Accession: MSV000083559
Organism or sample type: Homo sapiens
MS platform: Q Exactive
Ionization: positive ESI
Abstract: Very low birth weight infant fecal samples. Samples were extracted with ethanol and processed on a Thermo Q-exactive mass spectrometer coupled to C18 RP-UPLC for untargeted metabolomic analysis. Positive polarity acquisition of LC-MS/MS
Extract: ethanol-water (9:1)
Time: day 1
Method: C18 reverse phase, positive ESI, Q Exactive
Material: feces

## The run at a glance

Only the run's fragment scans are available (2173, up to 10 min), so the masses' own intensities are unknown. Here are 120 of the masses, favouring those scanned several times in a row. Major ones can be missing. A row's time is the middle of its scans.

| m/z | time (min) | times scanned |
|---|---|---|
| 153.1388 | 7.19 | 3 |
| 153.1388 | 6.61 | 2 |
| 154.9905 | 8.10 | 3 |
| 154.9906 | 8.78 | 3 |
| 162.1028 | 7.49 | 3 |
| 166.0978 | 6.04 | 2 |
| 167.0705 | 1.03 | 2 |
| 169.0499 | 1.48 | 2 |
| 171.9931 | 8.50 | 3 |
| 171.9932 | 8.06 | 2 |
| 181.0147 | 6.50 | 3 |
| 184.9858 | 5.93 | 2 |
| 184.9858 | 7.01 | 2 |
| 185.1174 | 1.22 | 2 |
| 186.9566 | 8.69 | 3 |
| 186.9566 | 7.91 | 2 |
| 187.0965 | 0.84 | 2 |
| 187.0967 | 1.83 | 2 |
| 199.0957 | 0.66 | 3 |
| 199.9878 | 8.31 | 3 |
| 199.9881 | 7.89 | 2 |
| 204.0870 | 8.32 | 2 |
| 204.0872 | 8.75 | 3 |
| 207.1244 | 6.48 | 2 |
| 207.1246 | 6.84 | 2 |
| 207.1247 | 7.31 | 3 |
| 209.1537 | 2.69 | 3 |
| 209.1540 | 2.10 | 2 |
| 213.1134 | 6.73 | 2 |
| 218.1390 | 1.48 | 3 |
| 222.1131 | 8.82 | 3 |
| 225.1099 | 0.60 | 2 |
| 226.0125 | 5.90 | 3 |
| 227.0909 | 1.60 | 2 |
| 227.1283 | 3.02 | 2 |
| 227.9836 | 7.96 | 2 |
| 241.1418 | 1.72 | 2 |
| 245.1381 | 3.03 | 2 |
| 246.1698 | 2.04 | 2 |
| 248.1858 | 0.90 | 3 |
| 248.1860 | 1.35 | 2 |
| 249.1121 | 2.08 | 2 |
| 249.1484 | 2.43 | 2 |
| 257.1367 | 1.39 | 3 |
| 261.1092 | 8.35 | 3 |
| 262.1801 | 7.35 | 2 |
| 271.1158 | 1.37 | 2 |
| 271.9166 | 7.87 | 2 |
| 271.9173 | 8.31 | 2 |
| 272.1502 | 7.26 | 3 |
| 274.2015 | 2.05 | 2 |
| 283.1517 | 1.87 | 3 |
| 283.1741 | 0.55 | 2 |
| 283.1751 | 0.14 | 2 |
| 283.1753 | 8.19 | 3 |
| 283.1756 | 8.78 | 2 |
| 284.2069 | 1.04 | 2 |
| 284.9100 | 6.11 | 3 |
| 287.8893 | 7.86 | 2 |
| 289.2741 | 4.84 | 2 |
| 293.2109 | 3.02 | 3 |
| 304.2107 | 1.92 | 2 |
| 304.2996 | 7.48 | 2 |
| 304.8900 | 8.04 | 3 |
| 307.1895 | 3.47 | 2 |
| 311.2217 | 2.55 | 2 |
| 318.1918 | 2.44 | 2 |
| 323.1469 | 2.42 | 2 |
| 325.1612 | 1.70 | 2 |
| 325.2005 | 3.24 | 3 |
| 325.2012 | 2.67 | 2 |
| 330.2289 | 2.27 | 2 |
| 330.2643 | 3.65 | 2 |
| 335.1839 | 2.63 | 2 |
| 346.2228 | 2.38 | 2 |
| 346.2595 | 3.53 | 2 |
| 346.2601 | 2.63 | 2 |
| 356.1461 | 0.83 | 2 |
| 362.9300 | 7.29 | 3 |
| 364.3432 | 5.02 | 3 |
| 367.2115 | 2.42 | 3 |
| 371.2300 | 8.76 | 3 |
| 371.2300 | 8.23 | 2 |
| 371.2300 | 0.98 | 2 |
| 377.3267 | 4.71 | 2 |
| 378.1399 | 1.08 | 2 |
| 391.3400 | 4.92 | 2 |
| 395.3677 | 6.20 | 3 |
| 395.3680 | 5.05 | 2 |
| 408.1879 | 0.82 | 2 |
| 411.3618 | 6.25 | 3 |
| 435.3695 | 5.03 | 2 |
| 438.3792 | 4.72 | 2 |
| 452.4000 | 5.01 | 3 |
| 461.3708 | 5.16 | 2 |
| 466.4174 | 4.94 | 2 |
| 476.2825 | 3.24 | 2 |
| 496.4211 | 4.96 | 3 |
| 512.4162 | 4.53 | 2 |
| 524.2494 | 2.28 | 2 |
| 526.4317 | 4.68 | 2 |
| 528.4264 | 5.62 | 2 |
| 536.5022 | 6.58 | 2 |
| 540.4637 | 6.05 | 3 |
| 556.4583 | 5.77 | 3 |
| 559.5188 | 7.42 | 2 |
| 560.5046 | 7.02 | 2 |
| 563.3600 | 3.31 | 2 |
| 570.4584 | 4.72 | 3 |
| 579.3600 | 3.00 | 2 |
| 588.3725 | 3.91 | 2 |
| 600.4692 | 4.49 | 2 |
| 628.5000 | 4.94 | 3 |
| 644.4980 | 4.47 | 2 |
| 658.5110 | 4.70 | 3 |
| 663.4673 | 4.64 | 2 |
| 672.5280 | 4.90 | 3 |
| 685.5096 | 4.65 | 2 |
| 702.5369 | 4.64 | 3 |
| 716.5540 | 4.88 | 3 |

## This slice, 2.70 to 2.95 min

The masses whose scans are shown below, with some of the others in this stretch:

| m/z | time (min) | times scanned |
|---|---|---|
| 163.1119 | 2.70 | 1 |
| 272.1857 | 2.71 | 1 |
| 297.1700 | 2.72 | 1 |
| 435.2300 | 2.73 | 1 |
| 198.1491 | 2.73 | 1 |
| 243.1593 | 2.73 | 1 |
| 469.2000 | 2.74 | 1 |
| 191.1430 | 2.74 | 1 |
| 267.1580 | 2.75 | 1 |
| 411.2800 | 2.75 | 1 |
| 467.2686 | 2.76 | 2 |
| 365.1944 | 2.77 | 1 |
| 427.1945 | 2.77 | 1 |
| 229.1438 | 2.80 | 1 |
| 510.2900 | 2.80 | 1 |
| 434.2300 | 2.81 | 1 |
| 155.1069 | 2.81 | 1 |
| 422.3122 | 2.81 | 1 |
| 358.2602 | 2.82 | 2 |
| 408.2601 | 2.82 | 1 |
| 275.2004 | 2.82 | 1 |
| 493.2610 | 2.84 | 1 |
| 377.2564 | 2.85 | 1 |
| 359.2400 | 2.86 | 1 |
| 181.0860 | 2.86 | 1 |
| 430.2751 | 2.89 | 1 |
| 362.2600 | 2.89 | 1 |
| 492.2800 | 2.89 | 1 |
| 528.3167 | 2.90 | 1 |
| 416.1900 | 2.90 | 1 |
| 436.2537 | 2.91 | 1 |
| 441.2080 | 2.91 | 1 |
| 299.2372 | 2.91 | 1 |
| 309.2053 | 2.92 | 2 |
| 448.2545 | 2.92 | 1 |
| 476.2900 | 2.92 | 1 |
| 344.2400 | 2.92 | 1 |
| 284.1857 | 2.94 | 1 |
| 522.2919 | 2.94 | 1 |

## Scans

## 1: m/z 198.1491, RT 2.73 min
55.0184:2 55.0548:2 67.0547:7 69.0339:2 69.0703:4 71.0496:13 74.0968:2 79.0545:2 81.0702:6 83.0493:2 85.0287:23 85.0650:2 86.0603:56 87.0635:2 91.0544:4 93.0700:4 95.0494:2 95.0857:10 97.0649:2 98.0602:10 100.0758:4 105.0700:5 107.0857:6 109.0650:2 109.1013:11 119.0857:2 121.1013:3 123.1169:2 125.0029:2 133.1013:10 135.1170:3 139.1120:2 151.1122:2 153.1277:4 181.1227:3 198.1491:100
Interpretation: Fragment formulas: 133.1013 C10H13+, 109.1013 C8H13+, 98.0602 C5H8NO+, 86.0603 C4H8NO+, 85.0287 C4H5O2+, 71.0496 C4H7O+. Tentative composition C11H20NO2+.

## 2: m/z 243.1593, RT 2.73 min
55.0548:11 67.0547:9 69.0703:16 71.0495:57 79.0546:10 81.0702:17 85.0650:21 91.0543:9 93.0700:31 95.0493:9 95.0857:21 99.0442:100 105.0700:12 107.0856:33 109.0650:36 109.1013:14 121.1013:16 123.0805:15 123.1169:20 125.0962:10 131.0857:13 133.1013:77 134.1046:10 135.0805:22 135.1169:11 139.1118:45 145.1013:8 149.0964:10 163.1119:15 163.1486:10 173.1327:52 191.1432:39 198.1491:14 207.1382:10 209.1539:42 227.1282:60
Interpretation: Likely formula C13H22O4 ([M+H]+, ion C13H23O4+).

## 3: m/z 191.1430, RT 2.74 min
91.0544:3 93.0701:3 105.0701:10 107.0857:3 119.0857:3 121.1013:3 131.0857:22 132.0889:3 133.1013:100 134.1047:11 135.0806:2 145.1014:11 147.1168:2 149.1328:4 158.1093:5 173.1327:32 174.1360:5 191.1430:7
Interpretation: Fragments: 173.1327 C13H17+, 133.1013 C10H13+. Ion formula C13H19O+; adduct and structure open.

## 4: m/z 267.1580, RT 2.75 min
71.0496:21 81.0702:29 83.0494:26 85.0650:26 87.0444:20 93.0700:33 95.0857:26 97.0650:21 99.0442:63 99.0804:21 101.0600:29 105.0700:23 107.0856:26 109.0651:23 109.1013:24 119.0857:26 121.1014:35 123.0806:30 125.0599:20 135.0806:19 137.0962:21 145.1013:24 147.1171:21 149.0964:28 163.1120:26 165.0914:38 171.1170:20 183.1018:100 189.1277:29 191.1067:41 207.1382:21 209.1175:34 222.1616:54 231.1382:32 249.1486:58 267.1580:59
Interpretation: Fragment formulas: 249.1486 C15H21O3+, 191.1067 C12H15O2+, 183.1018 C10H15O3+, 99.0442 C5H7O2+. Ion formula C15H23O4+; adduct and structure open.

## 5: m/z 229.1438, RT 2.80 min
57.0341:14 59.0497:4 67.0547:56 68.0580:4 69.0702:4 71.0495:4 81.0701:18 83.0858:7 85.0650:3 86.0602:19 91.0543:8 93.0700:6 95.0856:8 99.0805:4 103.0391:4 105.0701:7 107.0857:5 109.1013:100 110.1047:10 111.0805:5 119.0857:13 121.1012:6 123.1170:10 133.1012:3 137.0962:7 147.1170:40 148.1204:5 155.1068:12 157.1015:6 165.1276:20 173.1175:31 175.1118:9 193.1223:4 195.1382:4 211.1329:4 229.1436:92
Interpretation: Assigned product ions: 173.1175 C9H17O3+, 147.1170 C11H15+, 109.1013 C8H13+, 67.0547 C5H7+. Likely formula C12H20O4 ([M+H]+, ion C12H21O4+).

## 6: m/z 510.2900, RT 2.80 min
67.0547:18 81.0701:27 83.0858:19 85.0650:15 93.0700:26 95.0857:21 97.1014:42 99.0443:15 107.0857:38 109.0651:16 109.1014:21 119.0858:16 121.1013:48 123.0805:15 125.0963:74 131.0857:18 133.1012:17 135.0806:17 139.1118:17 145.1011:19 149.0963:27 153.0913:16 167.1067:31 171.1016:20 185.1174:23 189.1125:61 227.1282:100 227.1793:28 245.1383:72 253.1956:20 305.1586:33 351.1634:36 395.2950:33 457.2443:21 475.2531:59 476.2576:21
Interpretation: Likely formula C23H40O11 ([M+NH4]+, ion C23H44NO11+).

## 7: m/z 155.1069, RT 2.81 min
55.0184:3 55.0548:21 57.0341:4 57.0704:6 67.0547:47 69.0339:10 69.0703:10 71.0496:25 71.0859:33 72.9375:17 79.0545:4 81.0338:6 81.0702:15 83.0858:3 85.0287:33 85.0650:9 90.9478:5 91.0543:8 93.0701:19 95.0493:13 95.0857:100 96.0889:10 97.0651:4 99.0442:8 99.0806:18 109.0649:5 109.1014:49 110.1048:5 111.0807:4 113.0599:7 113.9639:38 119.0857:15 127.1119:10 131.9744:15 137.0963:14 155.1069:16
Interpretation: Assigned product ions: 109.1014 C8H13+, 95.0857 C7H11+. Ion formula C9H15O2+; adduct and structure open.

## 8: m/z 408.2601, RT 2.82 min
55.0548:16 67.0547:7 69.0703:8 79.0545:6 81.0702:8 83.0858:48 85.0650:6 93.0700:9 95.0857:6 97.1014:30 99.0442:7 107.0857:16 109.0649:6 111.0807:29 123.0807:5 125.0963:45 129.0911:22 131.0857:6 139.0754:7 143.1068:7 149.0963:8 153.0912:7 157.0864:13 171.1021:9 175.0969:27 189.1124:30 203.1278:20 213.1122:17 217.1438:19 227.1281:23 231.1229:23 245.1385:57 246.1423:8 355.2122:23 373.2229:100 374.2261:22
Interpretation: Peaks explained: 373.2229 C19H33O7+, 245.1385 C12H21O5+, 189.1124 C9H17O4+, 125.0963 C8H13O+, 97.1014 C7H13+, 83.0858 C6H11+. Likely formula C19H34O8 ([M+NH4]+, ion C19H38NO8+).

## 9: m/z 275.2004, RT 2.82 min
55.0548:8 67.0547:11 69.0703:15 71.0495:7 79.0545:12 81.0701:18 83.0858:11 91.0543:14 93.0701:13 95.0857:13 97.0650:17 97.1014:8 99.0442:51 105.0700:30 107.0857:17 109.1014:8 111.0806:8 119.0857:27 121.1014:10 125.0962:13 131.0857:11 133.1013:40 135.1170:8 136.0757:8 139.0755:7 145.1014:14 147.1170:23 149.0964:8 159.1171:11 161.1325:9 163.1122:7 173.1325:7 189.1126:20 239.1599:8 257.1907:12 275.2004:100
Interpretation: Ion formula C18H27O2+; adduct and structure open. Likely class: Fatty Acyls.

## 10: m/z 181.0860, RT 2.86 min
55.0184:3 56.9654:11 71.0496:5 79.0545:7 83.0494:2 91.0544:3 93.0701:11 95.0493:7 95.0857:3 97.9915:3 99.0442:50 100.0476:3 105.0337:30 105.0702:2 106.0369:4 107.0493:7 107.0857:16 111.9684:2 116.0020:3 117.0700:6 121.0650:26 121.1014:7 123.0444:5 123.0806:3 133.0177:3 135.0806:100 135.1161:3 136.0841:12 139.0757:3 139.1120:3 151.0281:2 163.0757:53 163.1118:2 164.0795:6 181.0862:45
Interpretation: Peaks explained: 163.0757 C10H11O2+, 135.0806 C9H11O+, 99.0442 C5H7O2+. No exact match. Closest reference: Phloroglucinol, Oc1cc(O)cc(O)c1 ([M+H]+ 127.0390), shifted by +54.0470 (+C4H6). Formula C10H12O3, [M+H]+. The formula is firmer than the structure.

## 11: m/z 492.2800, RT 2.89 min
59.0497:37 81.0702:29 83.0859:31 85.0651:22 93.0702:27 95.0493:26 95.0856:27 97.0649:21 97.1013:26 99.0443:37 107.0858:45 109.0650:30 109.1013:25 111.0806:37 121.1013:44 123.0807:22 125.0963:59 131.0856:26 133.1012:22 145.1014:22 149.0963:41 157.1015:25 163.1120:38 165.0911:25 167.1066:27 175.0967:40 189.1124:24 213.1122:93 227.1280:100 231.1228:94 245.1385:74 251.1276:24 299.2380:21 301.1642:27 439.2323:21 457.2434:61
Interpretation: Peaks explained: 245.1385 C12H21O5+, 231.1228 C11H19O5+, 227.1280 C12H19O4+, 213.1122 C11H17O4+. Likely formula C23H38O10 ([M+NH4]+, ion C23H42NO10+).

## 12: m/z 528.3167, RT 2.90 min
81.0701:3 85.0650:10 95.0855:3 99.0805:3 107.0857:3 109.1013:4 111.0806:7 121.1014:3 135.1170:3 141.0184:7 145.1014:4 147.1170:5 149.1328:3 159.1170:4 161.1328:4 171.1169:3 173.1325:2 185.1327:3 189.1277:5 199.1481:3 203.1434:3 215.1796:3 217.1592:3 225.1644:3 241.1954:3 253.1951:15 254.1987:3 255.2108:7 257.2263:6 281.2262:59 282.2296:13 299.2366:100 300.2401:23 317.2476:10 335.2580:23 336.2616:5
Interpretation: Fragments: 335.2580 C21H35O3+, 299.2366 C21H31O+, 281.2262 C21H29+. Likely formula C27H42O9 ([M+NH4]+, ion C27H46NO9+).

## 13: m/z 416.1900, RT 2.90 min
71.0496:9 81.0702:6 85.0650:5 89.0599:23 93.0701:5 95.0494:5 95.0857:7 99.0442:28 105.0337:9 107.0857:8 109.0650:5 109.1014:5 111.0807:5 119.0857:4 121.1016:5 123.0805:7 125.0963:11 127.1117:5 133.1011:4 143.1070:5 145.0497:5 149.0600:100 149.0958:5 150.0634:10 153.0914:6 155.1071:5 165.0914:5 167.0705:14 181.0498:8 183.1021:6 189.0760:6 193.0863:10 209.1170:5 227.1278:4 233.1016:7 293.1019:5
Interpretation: Assigned product ions: 149.0600 C9H9O2+, 99.0442 C5H7O2+. Likely formula C19H26O9 ([M+NH4]+, ion C19H30NO9+). Likely class: Benzene and substituted derivatives.
Candidates for C19H26O9 [M+NH4]+, with the chance of each: O=C(CCC(=O)OCCOCCOC(=O)c1ccccc1)OCCOCCO (in silico), p=0.11 | not listed, p=0.89

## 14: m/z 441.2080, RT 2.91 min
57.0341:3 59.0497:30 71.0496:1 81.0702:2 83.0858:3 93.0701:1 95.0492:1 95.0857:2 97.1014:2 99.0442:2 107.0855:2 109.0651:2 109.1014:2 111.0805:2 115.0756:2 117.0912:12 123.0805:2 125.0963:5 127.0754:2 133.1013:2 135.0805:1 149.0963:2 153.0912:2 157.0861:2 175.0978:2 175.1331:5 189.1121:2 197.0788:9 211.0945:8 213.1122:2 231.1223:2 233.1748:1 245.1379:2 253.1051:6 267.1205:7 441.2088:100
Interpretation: Assigned product ions: 267.1205 C12H20NaO5+, 253.1051 C11H18NaO5+, 211.0945 C9H16NaO4+, 197.0788 C8H14NaO4+, 117.0912 C6H13O2+, 59.0497 C3H7O+. Likely formula C20H34O9 ([M+Na]+, ion C20H34NaO9+).

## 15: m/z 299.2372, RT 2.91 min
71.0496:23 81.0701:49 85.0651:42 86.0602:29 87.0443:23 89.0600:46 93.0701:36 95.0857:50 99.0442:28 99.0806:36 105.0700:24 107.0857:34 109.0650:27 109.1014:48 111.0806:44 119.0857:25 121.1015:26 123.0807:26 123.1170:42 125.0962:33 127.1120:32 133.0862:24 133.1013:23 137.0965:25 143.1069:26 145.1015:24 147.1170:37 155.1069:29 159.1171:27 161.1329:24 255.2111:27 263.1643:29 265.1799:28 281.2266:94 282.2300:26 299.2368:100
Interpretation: Assigned product ions: 281.2266 C21H29+, 95.0857 C7H11+. Ion formula C21H31O+; adduct and structure open.
Candidates, with the chance of each: 5beta-pregnan-3,20-dione, CC(=O)C1CCC2C3CCC4CC(=O)CCC4(C)C3CCC12C as [M+H-H2O]+, p=0.38 | CC(=O)C1=CCC2C3CC=C4CCCCC4(C)C3CCC12C as [M+H]+, p=0.08 | C=C1CCCCC1=CC=C1CCCC2(C)C(C(C)=O)CCC12 as [M+H]+, p=0.03 | not listed, p=0.51

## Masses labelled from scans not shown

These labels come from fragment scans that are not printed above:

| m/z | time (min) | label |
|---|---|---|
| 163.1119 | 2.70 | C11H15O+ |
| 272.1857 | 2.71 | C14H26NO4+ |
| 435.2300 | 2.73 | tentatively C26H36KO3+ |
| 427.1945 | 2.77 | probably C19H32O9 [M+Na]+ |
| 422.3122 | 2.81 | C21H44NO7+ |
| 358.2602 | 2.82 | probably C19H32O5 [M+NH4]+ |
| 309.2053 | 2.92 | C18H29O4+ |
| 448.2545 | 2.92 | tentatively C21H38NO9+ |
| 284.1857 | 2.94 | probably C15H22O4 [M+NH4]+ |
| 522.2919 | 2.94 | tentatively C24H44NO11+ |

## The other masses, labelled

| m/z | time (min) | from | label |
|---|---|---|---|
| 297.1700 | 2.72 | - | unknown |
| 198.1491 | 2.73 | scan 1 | tentatively C11H20NO2+ |
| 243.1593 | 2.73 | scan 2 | probably C13H22O4 [M+H]+ |
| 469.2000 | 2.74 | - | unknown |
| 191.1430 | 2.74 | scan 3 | C13H19O+ |
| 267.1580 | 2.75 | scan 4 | C15H23O4+ |
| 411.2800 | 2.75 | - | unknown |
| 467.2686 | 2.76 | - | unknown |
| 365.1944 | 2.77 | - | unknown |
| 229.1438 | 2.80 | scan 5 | probably C12H20O4 [M+H]+ |
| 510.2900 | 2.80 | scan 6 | probably C23H40O11 [M+NH4]+ |
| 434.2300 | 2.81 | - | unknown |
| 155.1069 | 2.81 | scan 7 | C9H15O2+ |
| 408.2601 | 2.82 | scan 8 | probably C19H34O8 [M+NH4]+ |
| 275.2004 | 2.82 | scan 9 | C18H27O2+ |
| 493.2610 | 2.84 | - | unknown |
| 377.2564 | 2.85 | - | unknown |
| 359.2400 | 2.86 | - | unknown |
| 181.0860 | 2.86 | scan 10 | probably C10H12O3 [M+H]+ |
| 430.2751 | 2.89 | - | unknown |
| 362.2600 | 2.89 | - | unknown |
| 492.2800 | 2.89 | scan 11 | probably C23H38O10 [M+NH4]+ |
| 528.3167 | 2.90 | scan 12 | probably C27H42O9 [M+NH4]+ |
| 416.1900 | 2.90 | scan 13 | probably C19H26O9 [M+NH4]+ |
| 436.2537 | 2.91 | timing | probably [M+NH4]+ of the molecule that gives 441.2080 (C20H34O9) |
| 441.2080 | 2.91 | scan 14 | probably C20H34O9 [M+Na]+ |
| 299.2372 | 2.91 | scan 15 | C21H31O+ |
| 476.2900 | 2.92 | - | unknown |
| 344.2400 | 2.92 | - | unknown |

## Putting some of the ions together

- At 2.91 min, 2 masses probably come from one molecule, C20H34O9: 441.2080 [M+Na]+ and 436.2537 [M+NH4]+.